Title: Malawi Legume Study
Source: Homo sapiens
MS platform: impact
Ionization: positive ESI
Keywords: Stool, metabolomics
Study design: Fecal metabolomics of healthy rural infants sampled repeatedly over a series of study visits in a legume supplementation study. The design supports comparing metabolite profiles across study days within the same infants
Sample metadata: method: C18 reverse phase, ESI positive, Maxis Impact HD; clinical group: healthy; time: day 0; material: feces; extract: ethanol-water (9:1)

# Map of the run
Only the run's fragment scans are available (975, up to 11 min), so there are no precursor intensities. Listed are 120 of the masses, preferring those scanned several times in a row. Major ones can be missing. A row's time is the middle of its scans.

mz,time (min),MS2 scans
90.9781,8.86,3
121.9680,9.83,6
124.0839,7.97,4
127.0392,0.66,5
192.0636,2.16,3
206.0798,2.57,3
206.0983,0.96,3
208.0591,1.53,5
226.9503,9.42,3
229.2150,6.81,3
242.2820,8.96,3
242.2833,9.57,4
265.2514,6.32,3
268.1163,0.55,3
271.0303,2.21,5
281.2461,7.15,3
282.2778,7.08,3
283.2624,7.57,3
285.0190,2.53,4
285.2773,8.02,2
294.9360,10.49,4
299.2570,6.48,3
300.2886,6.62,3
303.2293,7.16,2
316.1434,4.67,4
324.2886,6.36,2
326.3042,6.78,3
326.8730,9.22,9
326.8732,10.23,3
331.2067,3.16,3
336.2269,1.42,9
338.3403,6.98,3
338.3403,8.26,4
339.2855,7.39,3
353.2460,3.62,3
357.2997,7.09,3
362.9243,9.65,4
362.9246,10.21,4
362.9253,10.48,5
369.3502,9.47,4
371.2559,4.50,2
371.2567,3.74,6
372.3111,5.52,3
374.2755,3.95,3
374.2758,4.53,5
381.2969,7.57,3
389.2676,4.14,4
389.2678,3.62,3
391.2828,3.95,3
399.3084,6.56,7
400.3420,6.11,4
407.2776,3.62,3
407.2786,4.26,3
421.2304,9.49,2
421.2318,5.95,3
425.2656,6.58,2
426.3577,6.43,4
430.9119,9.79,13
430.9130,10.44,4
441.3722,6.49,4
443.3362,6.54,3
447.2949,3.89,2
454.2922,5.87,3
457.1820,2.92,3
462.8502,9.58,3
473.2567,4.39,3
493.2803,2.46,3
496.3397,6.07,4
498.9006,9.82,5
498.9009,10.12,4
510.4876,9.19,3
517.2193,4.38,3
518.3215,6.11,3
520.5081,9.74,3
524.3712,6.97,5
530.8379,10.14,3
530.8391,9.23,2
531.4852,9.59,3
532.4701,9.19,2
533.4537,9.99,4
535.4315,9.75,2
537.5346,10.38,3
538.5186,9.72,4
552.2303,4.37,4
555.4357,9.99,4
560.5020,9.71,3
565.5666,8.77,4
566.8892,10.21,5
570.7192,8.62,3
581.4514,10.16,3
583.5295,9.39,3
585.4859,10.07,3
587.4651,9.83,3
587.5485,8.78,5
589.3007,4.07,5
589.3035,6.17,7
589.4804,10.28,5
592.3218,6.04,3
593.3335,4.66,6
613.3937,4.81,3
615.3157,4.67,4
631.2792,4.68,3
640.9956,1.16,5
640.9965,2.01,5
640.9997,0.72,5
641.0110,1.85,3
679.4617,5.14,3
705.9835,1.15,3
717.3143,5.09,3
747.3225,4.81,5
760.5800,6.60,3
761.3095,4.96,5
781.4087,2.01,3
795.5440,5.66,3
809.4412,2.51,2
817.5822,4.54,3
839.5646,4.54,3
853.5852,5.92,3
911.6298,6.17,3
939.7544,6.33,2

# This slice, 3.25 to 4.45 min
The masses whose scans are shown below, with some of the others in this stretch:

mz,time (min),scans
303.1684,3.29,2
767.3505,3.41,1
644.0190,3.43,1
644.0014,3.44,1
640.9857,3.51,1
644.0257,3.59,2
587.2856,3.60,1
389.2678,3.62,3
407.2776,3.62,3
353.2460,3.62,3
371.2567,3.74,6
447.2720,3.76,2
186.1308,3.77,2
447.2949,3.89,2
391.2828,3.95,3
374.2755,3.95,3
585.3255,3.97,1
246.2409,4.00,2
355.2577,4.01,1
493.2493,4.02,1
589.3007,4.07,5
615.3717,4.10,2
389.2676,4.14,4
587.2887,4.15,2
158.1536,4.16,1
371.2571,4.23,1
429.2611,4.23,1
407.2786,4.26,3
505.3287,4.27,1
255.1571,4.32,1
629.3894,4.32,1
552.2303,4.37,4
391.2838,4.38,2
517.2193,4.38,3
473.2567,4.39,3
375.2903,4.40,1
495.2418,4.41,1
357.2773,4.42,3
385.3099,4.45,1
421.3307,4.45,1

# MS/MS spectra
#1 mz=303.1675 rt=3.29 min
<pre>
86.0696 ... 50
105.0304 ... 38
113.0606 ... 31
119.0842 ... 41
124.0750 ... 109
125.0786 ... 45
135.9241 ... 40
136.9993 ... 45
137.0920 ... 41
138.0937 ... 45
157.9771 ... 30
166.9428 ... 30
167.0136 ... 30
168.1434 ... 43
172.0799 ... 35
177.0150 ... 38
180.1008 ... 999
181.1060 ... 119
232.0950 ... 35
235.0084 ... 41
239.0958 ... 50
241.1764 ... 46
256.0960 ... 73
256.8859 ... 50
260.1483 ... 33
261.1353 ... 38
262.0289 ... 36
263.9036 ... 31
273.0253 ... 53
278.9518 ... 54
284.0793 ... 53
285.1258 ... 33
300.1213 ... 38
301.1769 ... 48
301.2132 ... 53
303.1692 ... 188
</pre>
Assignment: Ion formula probably C15H24N2NaO3+.
Assigned peaks: 303.1692: precursor; 180.1008: C10H14NO2+; 137.0920: C4H13N2O3+; 124.0750: C7H10NO+; 119.0842: C9H11+

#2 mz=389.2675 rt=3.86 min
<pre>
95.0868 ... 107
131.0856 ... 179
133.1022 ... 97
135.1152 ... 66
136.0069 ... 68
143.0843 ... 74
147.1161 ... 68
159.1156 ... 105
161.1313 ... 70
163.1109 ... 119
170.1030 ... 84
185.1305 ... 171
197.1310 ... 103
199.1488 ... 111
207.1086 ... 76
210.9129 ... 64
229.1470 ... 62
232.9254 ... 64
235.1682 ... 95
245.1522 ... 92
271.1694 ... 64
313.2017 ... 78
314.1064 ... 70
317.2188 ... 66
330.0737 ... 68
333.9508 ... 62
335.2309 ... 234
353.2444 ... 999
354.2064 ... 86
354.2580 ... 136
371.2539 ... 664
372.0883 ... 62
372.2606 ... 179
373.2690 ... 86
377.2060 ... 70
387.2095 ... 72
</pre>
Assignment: C24H37O4+; most likely C24H36O4 as [M+H]+. No structure assigned. Class: Steroids and steroid derivatives. This scan alone may not settle the call.
Chance of each structure: 3,12-Diketocholanic acid, CC(CCC(=O)O)C1CCC2C3CCC4CC(=O)CCC4(C)C3CC(=O)C12C as [M+H]+ (0.22); 3beta-Hydroxy-11-oxo-5beta-chol-8-en-24-oic Acid, CC(CCC(=O)O)C1CCC2C3=C(C(=O)CC21C)C1(C)CCC(O)CC1CC3 as [M+H]+ (0.08); 3alpha-Hydroxy-15-oxo-5beta-chol-8-en-24-oic Acid, CC(CCC(=O)O)C1CC(=O)C2C3=C(CCC21C)C1(C)CCC(O)CC1CC3 as [M+H]+ (0.06); 7-Ketodeoxycholic acid, CC(CCC(=O)O)C1CCC2C3C(=O)CC4CC(O)CCC4(C)C3CC(O)C12C as [M+H-H2O]+ (0.03); 7alpha-hydroxy-3-oxochol-4-en-24-oate, CC(CCC(=O)O)C1CCC2C3C(O)CC4=CC(=O)CCC4(C)C3CCC12C as [M+H]+ (0.03); other (0.58)
Assigned peaks: 353.2444: C24H33O2+ loss of 2 H2O; 271.1694: C18H23O2+; 245.1522: C16H21O2+; 235.1682: C15H23O2+; 199.1488: C15H19+; 197.1310: C15H17+; 163.1109: C11H15O+; 161.1313: C12H17+; 159.1156: C12H15+; 147.1161: C11H15+; 143.0843: C11H11+; 135.1152: C10H15+; 133.1022: C10H13+; 131.0856: C10H11+

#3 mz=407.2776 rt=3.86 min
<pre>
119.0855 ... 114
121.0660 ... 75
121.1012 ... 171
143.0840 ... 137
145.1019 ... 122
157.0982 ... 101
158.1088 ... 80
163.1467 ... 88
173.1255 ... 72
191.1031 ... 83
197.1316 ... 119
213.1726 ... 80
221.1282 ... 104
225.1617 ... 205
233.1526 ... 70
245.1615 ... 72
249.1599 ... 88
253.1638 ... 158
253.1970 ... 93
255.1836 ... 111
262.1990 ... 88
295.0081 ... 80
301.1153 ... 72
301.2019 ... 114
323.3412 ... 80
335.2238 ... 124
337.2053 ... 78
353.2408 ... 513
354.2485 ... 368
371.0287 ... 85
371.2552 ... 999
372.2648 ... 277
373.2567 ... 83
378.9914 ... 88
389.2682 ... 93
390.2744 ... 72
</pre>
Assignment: Ion formula probably C24H39O5+.
Assigned peaks: 389.2682: C24H37O4+ loss of H2O; 371.2552: C24H35O3+ loss of 2 H2O; 301.2019: C16H29O5+; 233.1526: C15H21O2+; 197.1316: C15H17+; 163.1467: C12H19+; 145.1019: C11H13+; 143.0840: C11H11+; 121.1012: C9H13+; 119.0855: C9H11+

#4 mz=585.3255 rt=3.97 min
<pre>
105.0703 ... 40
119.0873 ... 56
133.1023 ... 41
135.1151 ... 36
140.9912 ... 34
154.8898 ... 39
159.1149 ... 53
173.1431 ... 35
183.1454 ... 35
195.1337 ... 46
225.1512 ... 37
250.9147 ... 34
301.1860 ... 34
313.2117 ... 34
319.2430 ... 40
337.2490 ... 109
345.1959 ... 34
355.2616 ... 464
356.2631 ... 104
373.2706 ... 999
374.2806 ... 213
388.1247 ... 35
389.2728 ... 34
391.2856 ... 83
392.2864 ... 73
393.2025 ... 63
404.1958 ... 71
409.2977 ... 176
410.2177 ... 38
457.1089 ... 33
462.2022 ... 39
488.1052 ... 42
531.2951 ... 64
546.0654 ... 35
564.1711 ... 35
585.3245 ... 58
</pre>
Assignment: Tentatively Cholic acid glucuronide, CC(CCC(=O)O)C1CCC2C3C(O)CC4CC(OC5OC(C(=O)O)C(O)C(O)C5O)CCC4(C)C3CC(O)C12C or a related isomer (C30H48O11, [M+H]+). Class: Steroids and steroid derivatives.
Assigned peaks: 585.3245: precursor; 531.2951: C30H43O8+ loss of 3 H2O; 391.2856: C24H39O4+; 373.2706: C24H37O3+; 355.2616: C24H35O2+; 319.2430: C24H31+; 105.0703: C8H9+

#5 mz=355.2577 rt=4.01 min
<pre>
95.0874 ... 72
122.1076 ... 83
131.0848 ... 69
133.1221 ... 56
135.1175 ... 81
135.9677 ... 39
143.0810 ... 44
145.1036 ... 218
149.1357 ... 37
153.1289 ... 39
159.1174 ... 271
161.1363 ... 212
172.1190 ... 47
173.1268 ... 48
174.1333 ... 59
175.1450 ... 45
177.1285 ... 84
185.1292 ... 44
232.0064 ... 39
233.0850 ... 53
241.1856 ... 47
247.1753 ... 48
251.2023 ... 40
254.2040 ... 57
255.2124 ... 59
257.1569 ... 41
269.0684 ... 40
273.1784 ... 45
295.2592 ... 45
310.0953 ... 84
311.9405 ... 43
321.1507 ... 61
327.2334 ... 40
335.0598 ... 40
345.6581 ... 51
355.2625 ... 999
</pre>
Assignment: Low-mass fragments fit 135.1175 C10H15+, 133.1221 C7H17O2+. No confident formula. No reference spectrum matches.

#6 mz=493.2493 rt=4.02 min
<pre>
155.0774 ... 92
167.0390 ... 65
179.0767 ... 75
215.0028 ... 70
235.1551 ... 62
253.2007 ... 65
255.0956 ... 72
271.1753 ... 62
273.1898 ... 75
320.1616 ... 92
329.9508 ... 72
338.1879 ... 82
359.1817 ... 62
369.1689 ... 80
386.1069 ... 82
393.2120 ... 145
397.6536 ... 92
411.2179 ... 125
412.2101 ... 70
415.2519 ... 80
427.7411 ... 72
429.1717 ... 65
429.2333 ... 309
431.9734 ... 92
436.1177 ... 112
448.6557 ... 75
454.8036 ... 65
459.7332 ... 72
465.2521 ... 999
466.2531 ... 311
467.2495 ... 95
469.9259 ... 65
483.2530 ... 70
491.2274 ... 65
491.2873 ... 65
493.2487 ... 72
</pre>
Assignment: Neutral losses: CO to 465.2521, CH2O2 + H2O to 429.2333. No confident formula. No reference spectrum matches.

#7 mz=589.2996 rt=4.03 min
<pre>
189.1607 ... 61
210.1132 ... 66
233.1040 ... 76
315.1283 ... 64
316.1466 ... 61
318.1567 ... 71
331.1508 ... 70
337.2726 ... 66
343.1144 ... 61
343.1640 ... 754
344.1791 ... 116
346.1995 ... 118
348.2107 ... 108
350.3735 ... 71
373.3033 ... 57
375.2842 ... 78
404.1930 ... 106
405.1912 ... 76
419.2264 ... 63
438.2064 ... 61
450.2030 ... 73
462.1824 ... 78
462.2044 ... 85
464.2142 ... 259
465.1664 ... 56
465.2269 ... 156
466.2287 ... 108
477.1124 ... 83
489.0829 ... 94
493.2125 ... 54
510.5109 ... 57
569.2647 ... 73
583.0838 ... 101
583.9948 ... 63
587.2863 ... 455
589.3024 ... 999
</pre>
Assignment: Ion formula probably C33H41N4O6+.
Chance of each structure for C33H40N4O6 [M+H]+: C=CC1=C(C)C(CC2=NC(=Cc3[nH]c(CC4NC(=O)C(C)=C4CC)c(C)c3CCC(=O)O)C(CCC(=O)O)=C2C)NC1=O (0.47); other (0.53)
Assigned peaks: 589.3024: precursor; 493.2125: C31H29N2O4+; 465.2269: C28H33O6+; 464.2142: C26H30N3O5+; 438.2064: C29H28NO3+; 419.2264: C21H31N4O5+; 405.1912: C23H25N4O3+; 348.2107: C15H30N3O6+; 346.1995: C20H28NO4+; 344.1791: C15H26N3O6+; 343.1640: C19H23N2O4+; 343.1144: C19H19O6+; 331.1508: C19H23O5+; 315.1283: C12H19N4O6+; 210.1132: C11H16NO3+; 189.1607: C9H21N2O2+

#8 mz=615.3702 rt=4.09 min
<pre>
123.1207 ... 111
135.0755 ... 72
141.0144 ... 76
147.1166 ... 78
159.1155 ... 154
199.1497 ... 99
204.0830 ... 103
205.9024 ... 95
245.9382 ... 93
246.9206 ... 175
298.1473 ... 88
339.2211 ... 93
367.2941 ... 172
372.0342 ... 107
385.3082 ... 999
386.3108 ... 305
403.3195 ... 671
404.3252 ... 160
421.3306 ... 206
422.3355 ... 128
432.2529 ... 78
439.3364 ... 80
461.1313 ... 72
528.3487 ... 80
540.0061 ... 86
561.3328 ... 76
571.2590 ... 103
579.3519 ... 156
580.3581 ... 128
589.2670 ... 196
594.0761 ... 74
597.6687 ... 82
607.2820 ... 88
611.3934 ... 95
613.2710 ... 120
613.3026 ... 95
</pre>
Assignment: Ion formula probably C32H55O11+. Class: Steroids and steroid derivatives.
Assigned peaks: 579.3519: C32H51O9+ loss of 2 H2O; 421.3306: C26H45O4+; 403.3195: C26H43O3+; 385.3082: C26H41O2+; 159.1155: C12H15+; 147.1166: C11H15+

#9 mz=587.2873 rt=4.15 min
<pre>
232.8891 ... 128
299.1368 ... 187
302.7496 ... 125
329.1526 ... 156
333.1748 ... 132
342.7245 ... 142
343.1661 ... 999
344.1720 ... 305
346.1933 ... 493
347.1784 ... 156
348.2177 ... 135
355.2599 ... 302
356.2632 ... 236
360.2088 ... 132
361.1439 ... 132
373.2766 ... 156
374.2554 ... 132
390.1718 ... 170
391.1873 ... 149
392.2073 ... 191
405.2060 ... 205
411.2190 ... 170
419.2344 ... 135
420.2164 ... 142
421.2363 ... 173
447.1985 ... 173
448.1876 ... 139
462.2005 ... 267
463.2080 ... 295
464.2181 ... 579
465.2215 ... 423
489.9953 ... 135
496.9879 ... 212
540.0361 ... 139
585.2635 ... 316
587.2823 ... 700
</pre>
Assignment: C33H39N4O6+; most likely C33H38N4O6 as [M+H]+. No structure assigned.
Chance of each structure for C33H38N4O6 [M+H]+: C=CC1=C(C)C(Cc2[nH]c(C=c3[nH]c(=CC4=NC(=O)C(C)C4=CC)c(C)c3CCC(=O)O)c(CCC(=O)O)c2C)NC1=O (0.16); Phycourobilin, C=CC1=C(C)C(CC2=NC(=Cc3[nH]c(CC4NC(=O)C(C)=C4C=C)c(C)c3CCC(=O)O)C(CCC(=O)O)=C2C)NC1=O (0.09); other (0.75)
Assigned peaks: 587.2823: precursor; 463.2080: C28H31O6+; 462.2005: C26H28N3O5+; 447.1985: C25H27N4O4+; 420.2164: C26H30NO4+; 392.2073: C21H30NO6+; 361.1439: C23H21O4+; 360.2088: C23H26N3O+; 348.2177: C20H30NO4+; 347.1784: C27H23+; 346.1933: C22H24N3O+; 333.1748: C13H25N4O6+; 329.1526: C23H21O2+; 299.1368: C17H19N2O3+

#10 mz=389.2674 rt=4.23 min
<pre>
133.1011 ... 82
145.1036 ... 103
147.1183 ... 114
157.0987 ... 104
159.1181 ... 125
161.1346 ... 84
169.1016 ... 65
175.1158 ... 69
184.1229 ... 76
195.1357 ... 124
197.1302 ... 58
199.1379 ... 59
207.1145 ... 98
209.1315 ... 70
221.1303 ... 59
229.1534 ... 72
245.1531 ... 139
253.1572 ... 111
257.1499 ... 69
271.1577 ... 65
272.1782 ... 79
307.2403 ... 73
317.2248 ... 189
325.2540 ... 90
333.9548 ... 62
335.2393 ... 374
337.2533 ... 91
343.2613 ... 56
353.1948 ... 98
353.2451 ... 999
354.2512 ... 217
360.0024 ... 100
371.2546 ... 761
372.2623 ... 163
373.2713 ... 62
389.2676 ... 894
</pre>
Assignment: The ion is C24H37O4+. Class: Steroids and steroid derivatives. This scan alone may not settle the call.
Chance of each structure: 3,12-Diketocholanic acid, CC(CCC(=O)O)C1CCC2C3CCC4CC(=O)CCC4(C)C3CC(=O)C12C as [M+H]+ (0.16); 7-Ketodeoxycholic acid, CC(CCC(=O)O)C1CCC2C3C(=O)CC4CC(O)CCC4(C)C3CC(O)C12C as [M+H-H2O]+ (0.05); other (0.79)
Assigned peaks: 389.2676: precursor; 371.2546: C24H35O3+ loss of H2O; 353.2451: C24H33O2+ loss of 2 H2O; 343.2613: C23H35O2+ loss of CH2O2; 325.2540: C23H33O+ loss of CH2O2 + H2O; 317.2248: C24H29+; 307.2403: C23H31+; 245.1531: C16H21O2+; 209.1315: C16H17+; 169.1016: C13H13+; 133.1011: C10H13+

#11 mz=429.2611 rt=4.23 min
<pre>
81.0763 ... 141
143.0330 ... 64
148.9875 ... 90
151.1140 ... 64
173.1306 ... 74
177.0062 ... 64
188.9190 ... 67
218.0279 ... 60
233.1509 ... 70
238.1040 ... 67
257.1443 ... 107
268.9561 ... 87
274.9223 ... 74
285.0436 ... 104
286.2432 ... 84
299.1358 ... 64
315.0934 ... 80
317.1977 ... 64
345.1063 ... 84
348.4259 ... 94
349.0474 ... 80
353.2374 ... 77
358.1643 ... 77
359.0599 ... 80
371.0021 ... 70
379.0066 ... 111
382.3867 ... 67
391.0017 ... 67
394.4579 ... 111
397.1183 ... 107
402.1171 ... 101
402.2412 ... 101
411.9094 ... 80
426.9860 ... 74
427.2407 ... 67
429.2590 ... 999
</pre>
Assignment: Ion formula probably C24H38NaO5+. This scan alone may not settle the call.

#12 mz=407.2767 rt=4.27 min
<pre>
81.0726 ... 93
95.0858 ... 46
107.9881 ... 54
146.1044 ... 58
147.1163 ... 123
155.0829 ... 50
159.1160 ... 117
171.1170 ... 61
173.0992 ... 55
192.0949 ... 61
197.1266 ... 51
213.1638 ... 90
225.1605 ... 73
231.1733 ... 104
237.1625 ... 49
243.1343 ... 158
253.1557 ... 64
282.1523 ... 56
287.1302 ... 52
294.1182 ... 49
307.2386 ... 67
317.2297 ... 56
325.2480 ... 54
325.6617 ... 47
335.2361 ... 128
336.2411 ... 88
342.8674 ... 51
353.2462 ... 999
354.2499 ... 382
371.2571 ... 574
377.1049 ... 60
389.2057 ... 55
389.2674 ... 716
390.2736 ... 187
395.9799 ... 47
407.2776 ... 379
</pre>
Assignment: Tentatively 3-alpha-7-beta-12-keto, CC(CCC(=O)O)C1CCC2C3C(O)CC4CC(O)CCC4(C)C3CC(=O)C12C (C24H38O5, [M+H]+). Class: Steroids and steroid derivatives.
Chance of each structure for C24H38O5 [M+H]+: 3-alpha-7-beta-12-keto, CC(CCC(=O)O)C1CCC2C3C(O)CC4CC(O)CCC4(C)C3CC(=O)C12C (0.54); 3alpha,12beta-Dihydroxy-11-oxo-5beta-cholan-24-oic Acid, CC(CCC(=O)O)C1CCC2C3CCC4CC(O)CCC4(C)C3C(=O)C(O)C12C (0.05); CC(CCC(=O)O)C1CC(=O)C2C3CCC4CC(O)CCC4(C)C3CC(O)C12C (0.04); other (0.37)
Assigned peaks: 407.2776: precursor; 389.2674: C24H37O4+ loss of H2O; 371.2571: C24H35O3+ loss of 2 H2O; 353.2462: C24H33O2+ loss of 3 H2O; 335.2361: C24H31O+; 317.2297: C17H33O5+ loss of C7H6; 231.1733: C16H23O+; 213.1638: C16H21+; 171.1170: C13H15+; 159.1160: C12H15+; 147.1163: C11H15+; 95.0858: C7H11+

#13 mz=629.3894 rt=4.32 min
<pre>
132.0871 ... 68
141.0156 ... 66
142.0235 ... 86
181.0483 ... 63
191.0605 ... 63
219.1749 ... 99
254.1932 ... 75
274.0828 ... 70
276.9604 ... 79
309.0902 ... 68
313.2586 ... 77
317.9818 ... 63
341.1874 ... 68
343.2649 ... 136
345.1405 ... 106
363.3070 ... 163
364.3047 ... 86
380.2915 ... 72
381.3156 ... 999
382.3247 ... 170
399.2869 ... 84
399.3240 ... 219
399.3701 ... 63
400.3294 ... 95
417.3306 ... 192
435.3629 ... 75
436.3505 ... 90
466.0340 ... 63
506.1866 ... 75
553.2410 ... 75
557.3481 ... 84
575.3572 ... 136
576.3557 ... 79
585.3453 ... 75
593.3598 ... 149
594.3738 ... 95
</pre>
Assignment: Ion formula probably C33H57O11+. This scan alone may not settle the call.

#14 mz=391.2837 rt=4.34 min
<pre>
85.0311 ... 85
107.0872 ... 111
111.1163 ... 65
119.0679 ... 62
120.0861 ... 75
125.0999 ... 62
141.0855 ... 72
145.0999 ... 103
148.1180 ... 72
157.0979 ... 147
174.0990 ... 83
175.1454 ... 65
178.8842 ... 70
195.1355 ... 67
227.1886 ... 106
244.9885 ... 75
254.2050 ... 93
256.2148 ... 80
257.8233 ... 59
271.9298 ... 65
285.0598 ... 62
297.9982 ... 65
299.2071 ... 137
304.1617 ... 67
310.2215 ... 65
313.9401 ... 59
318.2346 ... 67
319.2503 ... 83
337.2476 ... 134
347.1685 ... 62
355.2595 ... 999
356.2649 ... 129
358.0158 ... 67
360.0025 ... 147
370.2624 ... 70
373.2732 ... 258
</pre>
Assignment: The ion is C24H39O4+.

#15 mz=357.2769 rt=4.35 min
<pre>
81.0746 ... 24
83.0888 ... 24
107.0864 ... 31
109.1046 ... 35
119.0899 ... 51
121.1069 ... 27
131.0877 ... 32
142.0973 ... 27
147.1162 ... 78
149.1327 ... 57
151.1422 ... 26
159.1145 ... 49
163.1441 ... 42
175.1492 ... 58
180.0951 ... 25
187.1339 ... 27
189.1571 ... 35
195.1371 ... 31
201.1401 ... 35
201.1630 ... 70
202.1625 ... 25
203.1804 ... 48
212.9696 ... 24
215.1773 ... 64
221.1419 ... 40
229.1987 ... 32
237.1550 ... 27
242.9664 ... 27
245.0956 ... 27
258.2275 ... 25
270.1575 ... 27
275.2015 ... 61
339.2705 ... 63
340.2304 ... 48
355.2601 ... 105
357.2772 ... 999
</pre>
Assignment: Ion formula probably C24H37O2+. Possibly formed in the source.

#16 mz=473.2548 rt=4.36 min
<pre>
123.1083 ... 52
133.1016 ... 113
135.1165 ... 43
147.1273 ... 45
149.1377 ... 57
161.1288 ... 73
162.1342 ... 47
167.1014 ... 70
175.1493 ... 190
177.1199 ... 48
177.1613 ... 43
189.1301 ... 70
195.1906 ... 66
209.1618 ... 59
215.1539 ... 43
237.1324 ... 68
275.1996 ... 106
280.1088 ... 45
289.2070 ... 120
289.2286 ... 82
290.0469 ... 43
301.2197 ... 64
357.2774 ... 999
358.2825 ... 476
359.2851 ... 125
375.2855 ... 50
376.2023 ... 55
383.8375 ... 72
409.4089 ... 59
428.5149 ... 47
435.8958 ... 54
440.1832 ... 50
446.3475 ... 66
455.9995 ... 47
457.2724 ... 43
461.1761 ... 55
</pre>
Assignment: The ion is C24H41O7S+. Some main peaks are unassigned, so the spectrum may be mixed.

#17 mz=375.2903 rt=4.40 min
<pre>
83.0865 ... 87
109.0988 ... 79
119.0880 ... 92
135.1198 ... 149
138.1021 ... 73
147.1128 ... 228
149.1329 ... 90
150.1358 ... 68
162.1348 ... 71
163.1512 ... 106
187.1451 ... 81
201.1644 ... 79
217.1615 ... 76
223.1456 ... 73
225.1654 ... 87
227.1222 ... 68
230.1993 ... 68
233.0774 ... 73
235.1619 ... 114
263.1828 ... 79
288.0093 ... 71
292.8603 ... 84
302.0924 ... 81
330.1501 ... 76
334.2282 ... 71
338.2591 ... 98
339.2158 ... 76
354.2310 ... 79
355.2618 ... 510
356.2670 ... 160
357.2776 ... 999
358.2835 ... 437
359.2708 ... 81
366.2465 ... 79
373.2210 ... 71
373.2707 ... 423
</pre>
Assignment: The ion is C24H39O3+.

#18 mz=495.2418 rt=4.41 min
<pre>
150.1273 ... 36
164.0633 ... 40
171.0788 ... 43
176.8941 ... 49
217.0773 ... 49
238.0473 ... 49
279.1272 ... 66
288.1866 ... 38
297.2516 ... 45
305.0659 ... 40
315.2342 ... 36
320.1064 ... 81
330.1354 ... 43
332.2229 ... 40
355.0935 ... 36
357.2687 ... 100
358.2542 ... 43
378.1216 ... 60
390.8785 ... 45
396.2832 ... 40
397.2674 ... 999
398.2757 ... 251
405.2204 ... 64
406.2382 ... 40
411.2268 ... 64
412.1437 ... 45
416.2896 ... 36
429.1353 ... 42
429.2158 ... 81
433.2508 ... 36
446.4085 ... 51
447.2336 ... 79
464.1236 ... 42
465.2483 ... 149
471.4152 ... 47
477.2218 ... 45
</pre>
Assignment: C24H40NaO7S+; most likely C24H40O7S as [M+Na]+. No structure assigned. This scan alone may not settle the call.
Chance of each structure for C24H40O7S [M+Na]+: CC(CCC(=O)O)C1CCC2C3CCC4CC(OS(=O)(=O)O)CCC4(C)C3CC(O)C12C (0.18); Chenodeoxycholic acid sulfate, CC(CCC(=O)O)C1CCC2C3C(OS(=O)(=O)O)CC4CC(O)CCC4(C)C3CCC12C (0.04); deoxycholic acid 12-sulfate, CC(CCC(=O)O)C1CCC2C3CCC4CC(O)CCC4(C)C3CC(OS(=O)(=O)O)C12C (0.04); other (0.74)
Assigned peaks: 447.2336: C23H36NaO7+ loss of CH4S; 397.2674: C24H38NaO3+ loss of H2O4S; 279.1272: C12H23O5S+

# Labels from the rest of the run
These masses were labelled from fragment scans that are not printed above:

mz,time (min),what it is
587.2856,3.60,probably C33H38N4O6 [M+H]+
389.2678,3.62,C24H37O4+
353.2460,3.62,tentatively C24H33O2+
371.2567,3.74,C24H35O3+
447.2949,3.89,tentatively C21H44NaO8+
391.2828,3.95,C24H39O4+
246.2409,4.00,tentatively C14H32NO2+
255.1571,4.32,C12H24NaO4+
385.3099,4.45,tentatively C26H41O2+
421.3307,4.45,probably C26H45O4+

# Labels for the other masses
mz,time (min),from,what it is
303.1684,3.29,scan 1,tentatively C15H24N2NaO3+
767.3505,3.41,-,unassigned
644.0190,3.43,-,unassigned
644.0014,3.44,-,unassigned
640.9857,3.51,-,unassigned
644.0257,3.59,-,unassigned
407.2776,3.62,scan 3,tentatively C24H39O5+
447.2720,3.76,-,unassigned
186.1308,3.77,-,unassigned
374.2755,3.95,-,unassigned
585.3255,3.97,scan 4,"tentatively Cholic acid glucuronide or an isomer, C30H48O11 [M+H]+"
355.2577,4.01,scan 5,unassigned
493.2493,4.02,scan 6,unassigned
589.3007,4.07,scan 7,tentatively C33H41N4O6+
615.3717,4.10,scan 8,tentatively C32H55O11+
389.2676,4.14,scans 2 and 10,probably C24H36O4 [M+H]+
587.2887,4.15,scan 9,probably C33H38N4O6 [M+H]+
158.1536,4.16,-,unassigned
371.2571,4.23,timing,probably [M+H-2H2O]+ of the molecule that gives 407.2786 (tentatively 3-alpha-7-beta-12-keto)
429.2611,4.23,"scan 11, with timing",probably [M+Na]+ of the molecule that gives 407.2786 (tentatively 3-alpha-7-beta-12-keto)
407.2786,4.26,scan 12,"tentatively 3-alpha-7-beta-12-keto, C24H38O5 [M+H]+"
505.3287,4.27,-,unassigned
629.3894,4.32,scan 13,tentatively C33H57O11+
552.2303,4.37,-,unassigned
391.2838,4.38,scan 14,probably C24H39O4+
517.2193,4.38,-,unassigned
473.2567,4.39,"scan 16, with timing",probably [M+H]+ of the molecule that gives 495.2418 (C24H40O7S)
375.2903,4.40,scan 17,probably C24H39O3+
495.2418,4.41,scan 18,probably C24H40O7S [M+Na]+
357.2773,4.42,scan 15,tentatively C24H37O2+

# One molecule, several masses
- At 4.26 min, 3 masses probably come from one molecule, tentatively 3-alpha-7-beta-12-keto (C24H38O5): 407.2786 [M+H]+, 429.2611 [M+Na]+ and 371.2571 [M+H-2H2O]+.
- At 4.41 min, 2 masses probably come from one molecule, C24H40O7S: 495.2418 [M+Na]+ and 473.2567 [M+H]+.